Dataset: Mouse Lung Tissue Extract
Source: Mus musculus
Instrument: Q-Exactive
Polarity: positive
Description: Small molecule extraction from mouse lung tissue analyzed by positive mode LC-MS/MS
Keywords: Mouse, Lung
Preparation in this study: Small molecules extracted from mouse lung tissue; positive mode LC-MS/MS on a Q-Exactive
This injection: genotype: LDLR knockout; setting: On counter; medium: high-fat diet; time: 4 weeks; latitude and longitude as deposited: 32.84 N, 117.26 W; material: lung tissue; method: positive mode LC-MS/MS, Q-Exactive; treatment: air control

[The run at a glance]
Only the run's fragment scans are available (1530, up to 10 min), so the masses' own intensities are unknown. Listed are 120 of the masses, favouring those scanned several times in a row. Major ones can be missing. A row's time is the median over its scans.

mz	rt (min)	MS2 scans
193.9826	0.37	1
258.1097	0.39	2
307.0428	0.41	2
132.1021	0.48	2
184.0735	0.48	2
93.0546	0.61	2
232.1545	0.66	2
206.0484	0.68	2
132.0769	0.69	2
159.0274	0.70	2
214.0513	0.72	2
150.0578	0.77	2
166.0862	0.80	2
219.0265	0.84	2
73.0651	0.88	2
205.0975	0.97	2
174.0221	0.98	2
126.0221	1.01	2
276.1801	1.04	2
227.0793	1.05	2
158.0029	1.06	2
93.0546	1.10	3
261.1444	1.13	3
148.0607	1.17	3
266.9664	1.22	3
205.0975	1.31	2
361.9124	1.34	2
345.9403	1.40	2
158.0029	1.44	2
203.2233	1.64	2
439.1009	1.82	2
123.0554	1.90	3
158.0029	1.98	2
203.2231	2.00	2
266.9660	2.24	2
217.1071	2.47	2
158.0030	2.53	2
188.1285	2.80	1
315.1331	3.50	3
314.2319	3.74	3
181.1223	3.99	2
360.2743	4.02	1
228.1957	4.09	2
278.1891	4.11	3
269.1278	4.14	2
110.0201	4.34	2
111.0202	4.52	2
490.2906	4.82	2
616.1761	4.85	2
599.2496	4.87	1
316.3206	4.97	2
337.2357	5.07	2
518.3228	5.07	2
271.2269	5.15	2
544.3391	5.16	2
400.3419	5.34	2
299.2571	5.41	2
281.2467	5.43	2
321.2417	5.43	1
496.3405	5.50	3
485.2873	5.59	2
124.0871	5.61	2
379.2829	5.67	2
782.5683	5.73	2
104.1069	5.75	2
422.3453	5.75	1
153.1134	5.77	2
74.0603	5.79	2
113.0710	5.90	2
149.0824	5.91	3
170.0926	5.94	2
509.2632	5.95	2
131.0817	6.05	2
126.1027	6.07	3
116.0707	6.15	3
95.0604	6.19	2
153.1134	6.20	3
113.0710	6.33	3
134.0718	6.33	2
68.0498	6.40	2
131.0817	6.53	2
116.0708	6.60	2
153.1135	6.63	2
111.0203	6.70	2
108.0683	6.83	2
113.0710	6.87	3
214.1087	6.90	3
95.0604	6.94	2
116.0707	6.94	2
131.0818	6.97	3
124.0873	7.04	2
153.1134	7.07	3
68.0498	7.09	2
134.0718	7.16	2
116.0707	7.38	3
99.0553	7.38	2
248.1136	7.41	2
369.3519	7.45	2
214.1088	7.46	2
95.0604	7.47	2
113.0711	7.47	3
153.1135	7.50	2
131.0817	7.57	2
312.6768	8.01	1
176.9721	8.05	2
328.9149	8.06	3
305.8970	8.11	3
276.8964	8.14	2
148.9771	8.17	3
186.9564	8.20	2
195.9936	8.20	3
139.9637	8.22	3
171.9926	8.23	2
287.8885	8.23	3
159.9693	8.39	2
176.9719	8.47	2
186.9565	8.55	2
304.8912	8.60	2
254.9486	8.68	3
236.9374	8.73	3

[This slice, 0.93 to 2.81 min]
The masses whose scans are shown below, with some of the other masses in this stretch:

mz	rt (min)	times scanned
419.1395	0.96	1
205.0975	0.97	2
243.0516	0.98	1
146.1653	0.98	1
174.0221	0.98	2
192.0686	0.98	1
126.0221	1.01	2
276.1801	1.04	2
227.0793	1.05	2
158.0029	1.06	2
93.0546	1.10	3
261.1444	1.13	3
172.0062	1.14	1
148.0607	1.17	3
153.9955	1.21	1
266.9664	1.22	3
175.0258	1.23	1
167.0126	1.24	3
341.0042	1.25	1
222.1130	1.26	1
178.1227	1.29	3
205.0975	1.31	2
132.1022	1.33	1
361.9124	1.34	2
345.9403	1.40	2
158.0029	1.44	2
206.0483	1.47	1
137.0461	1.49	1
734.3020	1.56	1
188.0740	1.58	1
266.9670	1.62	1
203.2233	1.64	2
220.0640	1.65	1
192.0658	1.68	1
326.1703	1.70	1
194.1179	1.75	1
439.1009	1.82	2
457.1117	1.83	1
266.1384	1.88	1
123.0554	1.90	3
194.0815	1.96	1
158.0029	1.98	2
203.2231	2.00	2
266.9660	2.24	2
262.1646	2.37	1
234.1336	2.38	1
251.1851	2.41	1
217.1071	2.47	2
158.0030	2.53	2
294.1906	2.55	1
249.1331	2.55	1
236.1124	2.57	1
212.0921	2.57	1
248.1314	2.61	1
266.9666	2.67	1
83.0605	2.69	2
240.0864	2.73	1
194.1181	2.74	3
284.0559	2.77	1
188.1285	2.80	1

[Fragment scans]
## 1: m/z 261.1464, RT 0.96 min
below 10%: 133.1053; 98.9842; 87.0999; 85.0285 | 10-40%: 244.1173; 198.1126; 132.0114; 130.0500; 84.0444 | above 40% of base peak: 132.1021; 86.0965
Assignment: The precursor loses C5H7NO3 (pyroglutamic acid) to 132.1021. Diagnostic: 86.0965 leucine/isoleucine immonium. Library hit: gamma-Glutamylleucine; C11H20N2O5; [M+H]+; CC(C)CC(NC(=O)CCC(N)C(=O)O)C(=O)O. Isomers are not excluded.

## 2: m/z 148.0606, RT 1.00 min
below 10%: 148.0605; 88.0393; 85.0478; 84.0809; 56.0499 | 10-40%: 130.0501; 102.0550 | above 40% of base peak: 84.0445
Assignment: Assigned ions: 130.0501 C5H8NO3+, 102.0550 C4H8NO2+, 84.0445 C4H6NO+, 56.0499 C3H6N+. [M+H]+ of glutamic acid (C5H9NO4); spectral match. NC(CCC(=O)O)C(=O)O

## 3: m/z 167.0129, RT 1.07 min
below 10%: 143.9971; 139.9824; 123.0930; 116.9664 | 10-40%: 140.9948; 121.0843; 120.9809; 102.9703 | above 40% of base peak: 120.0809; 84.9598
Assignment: Reads as inorganic or metal-containing ion.

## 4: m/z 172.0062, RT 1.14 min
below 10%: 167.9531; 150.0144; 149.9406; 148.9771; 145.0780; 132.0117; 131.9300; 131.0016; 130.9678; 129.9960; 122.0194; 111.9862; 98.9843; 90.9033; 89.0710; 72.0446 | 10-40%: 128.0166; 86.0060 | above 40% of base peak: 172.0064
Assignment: Fragments: 128.0166 C5H6NOS+, 86.0060 C3H4NS+. C6H6NO3S+; most likely C6H5NO3S as [M+H]+. No structure assigned.
Candidates for C6H5NO3S [M+H]+, with the chance of each: 2-acetyl-1,3-thiazole-5-carboxylic acid, CC(=O)c1ncc(C(=O)O)s1 0.30; something else 0.70

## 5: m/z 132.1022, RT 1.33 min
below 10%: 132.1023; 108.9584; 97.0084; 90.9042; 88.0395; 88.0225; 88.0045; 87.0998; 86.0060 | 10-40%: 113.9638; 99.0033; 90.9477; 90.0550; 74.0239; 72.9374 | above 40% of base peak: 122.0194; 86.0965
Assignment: Peaks explained: 90.0550 C3H8NO2+, 88.0395 C3H6NO2+, 86.0965 C5H12N+, 74.0239 C2H4NO2+. C6H14NO2+; most likely C6H13NO2 as [M+H]+. No structure assigned. Class: Carboxylic acids and derivatives.
Candidates for C6H13NO2 [M+H]+, with the chance of each: Leucine, CC(C)CC(N)C(=O)O 0.29; Isoleucine, CCC(C)C(N)C(=O)O 0.13; Norleucine, CCCCC(N)C(=O)O 0.03; something else 0.55

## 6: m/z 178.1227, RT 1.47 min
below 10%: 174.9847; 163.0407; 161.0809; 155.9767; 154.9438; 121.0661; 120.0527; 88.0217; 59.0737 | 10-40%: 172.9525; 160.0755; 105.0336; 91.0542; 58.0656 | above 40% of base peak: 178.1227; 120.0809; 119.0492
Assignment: Fragments: 120.0809 C8H10N+, 119.0492 C8H7O+, 105.0336 C7H5O+, 91.0542 C7H7+, 58.0656 C3H8N+. The ion is C11H16NO+.
Candidates for C11H16NO [M]+, with the chance of each: trimethyl(phenacyl)azanium, C[N+](C)(C)CC(=O)c1ccccc1 0.39; something else 0.61

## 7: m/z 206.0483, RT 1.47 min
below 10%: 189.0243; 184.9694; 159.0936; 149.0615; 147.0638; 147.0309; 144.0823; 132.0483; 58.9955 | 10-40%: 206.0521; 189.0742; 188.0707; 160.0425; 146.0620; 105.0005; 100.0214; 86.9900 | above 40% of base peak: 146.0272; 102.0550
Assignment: Fragment formulas: 146.0272 C5H8NO2S+, 102.0550 C4H8NO2+. C7H12NO4S+; most likely C7H11NO4S as [M+H]+. No structure assigned. Class: Carboxylic acids and derivatives.
Candidates for C7H11NO4S [M+H]+, with the chance of each: CC1(CC(=O)O)NC(C(=O)O)CS1 (in silico) 0.08; COC(=O)C1(C)NC(C(=O)O)CS1 (in silico) 0.04; something else 0.88

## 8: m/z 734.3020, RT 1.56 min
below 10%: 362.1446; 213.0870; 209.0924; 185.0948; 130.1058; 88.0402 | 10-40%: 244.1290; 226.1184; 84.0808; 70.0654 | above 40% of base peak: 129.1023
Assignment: Peaks explained: 244.1290 C10H18N3O4+, 226.1184 C10H16N3O3+, 209.0924 C10H13N2O3+, 129.1023 C6H13N2O+, 84.0808 C5H10N+, 70.0654 C4H8N+. The ion is C29H48N7O13S+.

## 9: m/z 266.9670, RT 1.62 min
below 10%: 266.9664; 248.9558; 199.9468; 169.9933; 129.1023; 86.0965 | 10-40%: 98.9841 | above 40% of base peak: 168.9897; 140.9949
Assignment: Fragments: 168.9897 C3H6O6P+, 140.9949 C2H6O5P+. C3H9O10P2+; most likely C3H8O10P2 as [M+H]+. No structure assigned.
Candidates for C3H8O10P2 [M+H]+, with the chance of each: 1,3-Bisphosphoglyceric acid, O=C(OP(=O)(O)O)C(O)COP(=O)(O)O 0.50; 2,3-Bisphosphoglyceric acid, O=C(O)C(COP(=O)(O)O)OP(=O)(O)O 0.23; phosphono 3-hydroxy-2-phosphonooxypropanoate, O=C(OP(=O)(O)O)C(CO)OP(=O)(O)O 0.08; something else 0.19

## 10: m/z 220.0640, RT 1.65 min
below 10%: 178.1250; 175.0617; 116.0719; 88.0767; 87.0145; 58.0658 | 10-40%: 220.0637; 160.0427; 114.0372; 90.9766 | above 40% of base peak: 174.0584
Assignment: Assigned product ions: 174.0584 C7H12NO2S+, 160.0427 C6H10NO2S+, 114.0372 C5H8NS+, 88.0767 C4H10NO+, 58.0658 C3H8N+. C8H14NO4S+; most likely C8H13NO4S as [M+H]+. No structure assigned.
Candidates for C8H13NO4S [M+H]+, with the chance of each: COC(=O)C(C)N1CSCC1C(=O)O (in silico) 0.16; something else 0.84

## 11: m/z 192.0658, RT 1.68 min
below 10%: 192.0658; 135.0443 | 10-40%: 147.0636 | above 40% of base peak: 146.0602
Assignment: Peaks explained: 146.0602 C9H8NO+, 135.0443 C8H7O2+. C10H10NO3+; most likely C10H9NO3 as [M+H]+. No structure assigned.
Candidates for C10H9NO3 [M+H]+, with the chance of each: (2-oxo-2,3-dihydro-1H-indol-3-yl)acetic acid, O=C(O)CC1C(O)=Nc2ccccc21 0.22; 3-oxo-2,4-dihydro-1H-quinoline-2-carboxylic acid, O=C(O)C1Nc2ccccc2CC1=O 0.06; 2-oxo-1,2,3,4-tetrahydroquinoline-4-carboxylic acid, O=C(O)C1CC(O)=Nc2ccccc21 0.03; 5-hydroxyindole-3-acetic acid, O=C(O)Cc1c[nH]c2ccc(O)cc12 0.03; something else 0.66

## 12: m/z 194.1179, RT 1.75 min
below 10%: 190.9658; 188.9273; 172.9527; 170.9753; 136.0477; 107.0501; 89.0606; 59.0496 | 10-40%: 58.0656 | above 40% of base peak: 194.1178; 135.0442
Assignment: Peaks explained: 135.0442 C8H7O2+, 107.0501 C7H7O+, 59.0496 C3H7O+, 58.0656 C3H8N+. The ion is C11H16NO2+.
Candidates for C11H16NO2 [M]+, with the chance of each: (4-carboxyphenyl)methyl-trimethylazanium, C[N+](C)(C)Cc1ccc(C(=O)O)cc1 0.15; C[N+](C)(C)CC(=O)c1ccc(O)cc1 (in silico) 0.07; something else 0.78

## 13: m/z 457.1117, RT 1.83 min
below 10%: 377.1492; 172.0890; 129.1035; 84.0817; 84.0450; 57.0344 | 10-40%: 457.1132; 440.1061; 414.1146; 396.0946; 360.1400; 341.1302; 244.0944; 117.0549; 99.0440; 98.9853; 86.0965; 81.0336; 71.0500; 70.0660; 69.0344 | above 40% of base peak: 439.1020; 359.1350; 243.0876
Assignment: Losses: H2O (water) to 439.1020, H3O4P (phosphoric acid) to 359.1350. Neutral formula C17H21N4O9P ([M+H]+); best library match flavin mononucleotide, SMILES Cc1cc2nc3c(=O)[nH]c(=O)nc-3n(CC(O)C(O)C(O)COP(=O)(O)O)c2cc1C.

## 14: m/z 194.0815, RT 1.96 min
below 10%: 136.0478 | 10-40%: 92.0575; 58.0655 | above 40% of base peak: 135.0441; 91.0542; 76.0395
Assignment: Assigned product ions: 135.0441 C8H7O2+, 91.0542 C7H7+, 76.0395 C2H6NO2+. Phenylacetylglycine, O=C(O)CNC(=O)Cc1ccccc1; C10H11NO3, [M+H]+. No standard was run.
Candidates for C10H11NO3 [M+H]+, with the chance of each: Phenylacetylglycine, O=C(O)CNC(=O)Cc1ccccc1 0.93; something else 0.07

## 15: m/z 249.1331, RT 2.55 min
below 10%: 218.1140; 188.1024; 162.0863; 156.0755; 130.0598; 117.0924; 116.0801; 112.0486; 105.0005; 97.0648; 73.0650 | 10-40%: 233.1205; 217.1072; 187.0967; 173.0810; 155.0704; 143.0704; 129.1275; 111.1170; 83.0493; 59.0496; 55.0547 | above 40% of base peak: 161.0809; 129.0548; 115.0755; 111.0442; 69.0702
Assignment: C11H21O6+; most likely C11H20O6 as [M+H]+. No structure assigned.
Candidates for C11H20O6 [M+H]+, with the chance of each: O=C(O)CCCCCC(=O)OCCOCCO (in silico) 0.06; 6-O-[2-(2-hydroxyethoxy)ethyl] 1-O-methyl hexanedioate, COC(=O)CCCCC(=O)OCCOCCO (in silico) 0.04; COCCOC(=O)CCCCC(=O)OCCO (in silico) 0.03; something else 0.87

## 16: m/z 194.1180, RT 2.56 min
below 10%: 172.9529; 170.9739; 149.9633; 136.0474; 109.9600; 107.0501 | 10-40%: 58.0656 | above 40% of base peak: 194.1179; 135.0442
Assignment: Assigned product ions: 135.0442 C8H7O2+, 107.0501 C7H7O+, 58.0656 C3H8N+. The ion is C11H16NO2+.
Candidates for C11H16NO2 [M]+, with the chance of each: (4-carboxyphenyl)methyl-trimethylazanium, C[N+](C)(C)Cc1ccc(C(=O)O)cc1 0.15; C[N+](C)(C)CC(=O)c1ccc(O)cc1 (in silico) 0.07; something else 0.78

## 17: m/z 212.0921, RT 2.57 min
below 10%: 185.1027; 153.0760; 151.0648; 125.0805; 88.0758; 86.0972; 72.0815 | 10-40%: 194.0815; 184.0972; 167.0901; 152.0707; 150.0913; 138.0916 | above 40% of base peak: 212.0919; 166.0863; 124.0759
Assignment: Fragments: 184.0972 C9H14NO3+, 166.0863 C9H12NO2+, 124.0759 C7H10NO+. C10H14NO4+; most likely C10H13NO4 as [M+H]+. No structure assigned.

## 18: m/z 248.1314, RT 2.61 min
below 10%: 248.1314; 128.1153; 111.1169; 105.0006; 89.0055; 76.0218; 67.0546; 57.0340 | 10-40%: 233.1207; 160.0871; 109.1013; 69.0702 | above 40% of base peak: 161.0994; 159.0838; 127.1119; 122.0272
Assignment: Assigned product ions: 159.0838 C8H15OS+, 122.0272 C3H8NO2S+. C11H22NO3S+; most likely C11H21NO3S as [M+H]+. No structure assigned.
Candidates for C11H21NO3S [M+H]+, with the chance of each: CCCCCC(=O)CCSCC(N)C(=O)O (in silico) 0.16; something else 0.84

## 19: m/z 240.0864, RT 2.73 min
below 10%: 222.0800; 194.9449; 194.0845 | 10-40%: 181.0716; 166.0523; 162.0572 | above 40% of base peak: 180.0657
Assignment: Mass differences fit C2H4O2 to 180.0657. The ion is C11H14NO5+. This scan alone may not settle the call.

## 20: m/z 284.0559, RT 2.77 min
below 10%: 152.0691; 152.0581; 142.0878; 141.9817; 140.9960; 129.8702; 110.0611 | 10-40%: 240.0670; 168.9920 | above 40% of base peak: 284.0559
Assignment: Mass differences fit CO2 to 240.0670. Ion formula probably C10H15NNaO5S+. This ion alone may not settle the call.

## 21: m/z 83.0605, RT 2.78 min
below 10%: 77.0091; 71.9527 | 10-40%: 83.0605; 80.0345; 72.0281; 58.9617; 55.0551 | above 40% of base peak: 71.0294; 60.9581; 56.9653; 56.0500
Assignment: Mass differences fit HCN to 56.0500. Ion formula probably C4H7N2+. This spectrum alone may not be enough to confirm it. Some main peaks are unassigned, so the spectrum may be mixed.

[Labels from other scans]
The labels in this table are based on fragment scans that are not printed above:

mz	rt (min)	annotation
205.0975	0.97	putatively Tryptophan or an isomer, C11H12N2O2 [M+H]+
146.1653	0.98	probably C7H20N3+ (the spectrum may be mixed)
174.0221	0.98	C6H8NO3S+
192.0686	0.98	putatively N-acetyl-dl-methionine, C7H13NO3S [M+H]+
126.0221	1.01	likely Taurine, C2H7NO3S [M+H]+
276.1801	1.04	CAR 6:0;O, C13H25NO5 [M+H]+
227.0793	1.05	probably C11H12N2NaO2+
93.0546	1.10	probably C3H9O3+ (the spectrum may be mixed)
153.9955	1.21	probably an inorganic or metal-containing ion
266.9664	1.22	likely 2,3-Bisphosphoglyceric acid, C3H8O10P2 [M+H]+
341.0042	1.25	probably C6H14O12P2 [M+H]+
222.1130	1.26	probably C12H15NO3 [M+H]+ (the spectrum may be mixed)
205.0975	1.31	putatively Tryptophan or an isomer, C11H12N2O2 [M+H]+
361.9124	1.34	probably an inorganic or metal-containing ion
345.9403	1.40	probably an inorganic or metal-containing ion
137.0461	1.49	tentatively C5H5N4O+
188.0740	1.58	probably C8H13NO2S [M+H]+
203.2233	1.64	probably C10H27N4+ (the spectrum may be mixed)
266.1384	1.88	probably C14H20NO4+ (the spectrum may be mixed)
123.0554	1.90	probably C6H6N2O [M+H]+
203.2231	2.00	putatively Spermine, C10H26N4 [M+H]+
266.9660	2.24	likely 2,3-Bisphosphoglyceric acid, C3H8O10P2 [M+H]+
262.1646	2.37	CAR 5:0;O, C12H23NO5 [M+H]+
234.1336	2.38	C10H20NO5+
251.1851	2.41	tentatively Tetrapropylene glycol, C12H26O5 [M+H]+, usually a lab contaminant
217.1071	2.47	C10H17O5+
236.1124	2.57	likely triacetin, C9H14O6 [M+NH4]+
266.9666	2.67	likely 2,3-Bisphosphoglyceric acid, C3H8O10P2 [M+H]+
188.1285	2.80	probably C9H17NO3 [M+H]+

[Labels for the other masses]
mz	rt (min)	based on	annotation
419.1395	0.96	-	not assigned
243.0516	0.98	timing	probably [M+K]+ of the molecule that gives 205.0975 (putatively Tryptophan or an isomer)
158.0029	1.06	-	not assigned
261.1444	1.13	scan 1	putatively gamma-Glutamylleucine or an isomer, C11H20N2O5 [M+H]+
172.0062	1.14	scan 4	probably C6H5NO3S [M+H]+
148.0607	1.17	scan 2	putatively glutamic acid, C5H9NO4 [M+H]+
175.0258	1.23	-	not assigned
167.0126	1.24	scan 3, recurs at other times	probably an inorganic or metal-containing ion (perhaps background, or a peak's tail)
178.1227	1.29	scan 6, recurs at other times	C11H16NO+ (perhaps background, or a peak's tail)
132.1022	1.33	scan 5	probably C6H13NO2 [M+H]+
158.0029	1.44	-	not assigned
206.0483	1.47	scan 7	probably C7H11NO4S [M+H]+
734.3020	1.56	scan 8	C29H48N7O13S+
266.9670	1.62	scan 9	probably C3H8O10P2 [M+H]+
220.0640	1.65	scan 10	probably C8H13NO4S [M+H]+
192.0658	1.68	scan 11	probably C10H9NO3 [M+H]+
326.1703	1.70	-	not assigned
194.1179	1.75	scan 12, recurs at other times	C11H16NO2+ (perhaps background, or a peak's tail)
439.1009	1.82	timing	probably [M+H-H2O]+ of the molecule that gives 457.1117 (putatively flavin mononucleotide)
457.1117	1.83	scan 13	putatively flavin mononucleotide, C17H21N4O9P [M+H]+
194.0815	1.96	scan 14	Phenylacetylglycine, C10H11NO3 [M+H]+
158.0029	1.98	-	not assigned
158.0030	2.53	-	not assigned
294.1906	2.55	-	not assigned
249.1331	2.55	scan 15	probably C11H20O6 [M+H]+
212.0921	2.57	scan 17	probably C10H13NO4 [M+H]+
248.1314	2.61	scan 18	probably C11H21NO3S [M+H]+
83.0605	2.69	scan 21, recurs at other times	tentatively C4H7N2+ (the spectrum may be mixed) (perhaps background, or a peak's tail)
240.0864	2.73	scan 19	probably C11H14NO5+
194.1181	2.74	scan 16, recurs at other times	C11H16NO2+ (perhaps background, or a peak's tail)
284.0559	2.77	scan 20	tentatively C10H15NNaO5S+

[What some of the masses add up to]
- At 0.97 min, 2 masses probably come from one molecule, putatively Tryptophan or an isomer (C11H12N2O2): 205.0975 [M+H]+ and 243.0516 [M+K]+.
- At 1.83 min, 2 masses probably come from one molecule, putatively flavin mononucleotide (C17H21N4O9P): 457.1117 [M+H]+ and 439.1009 [M+H-H2O]+.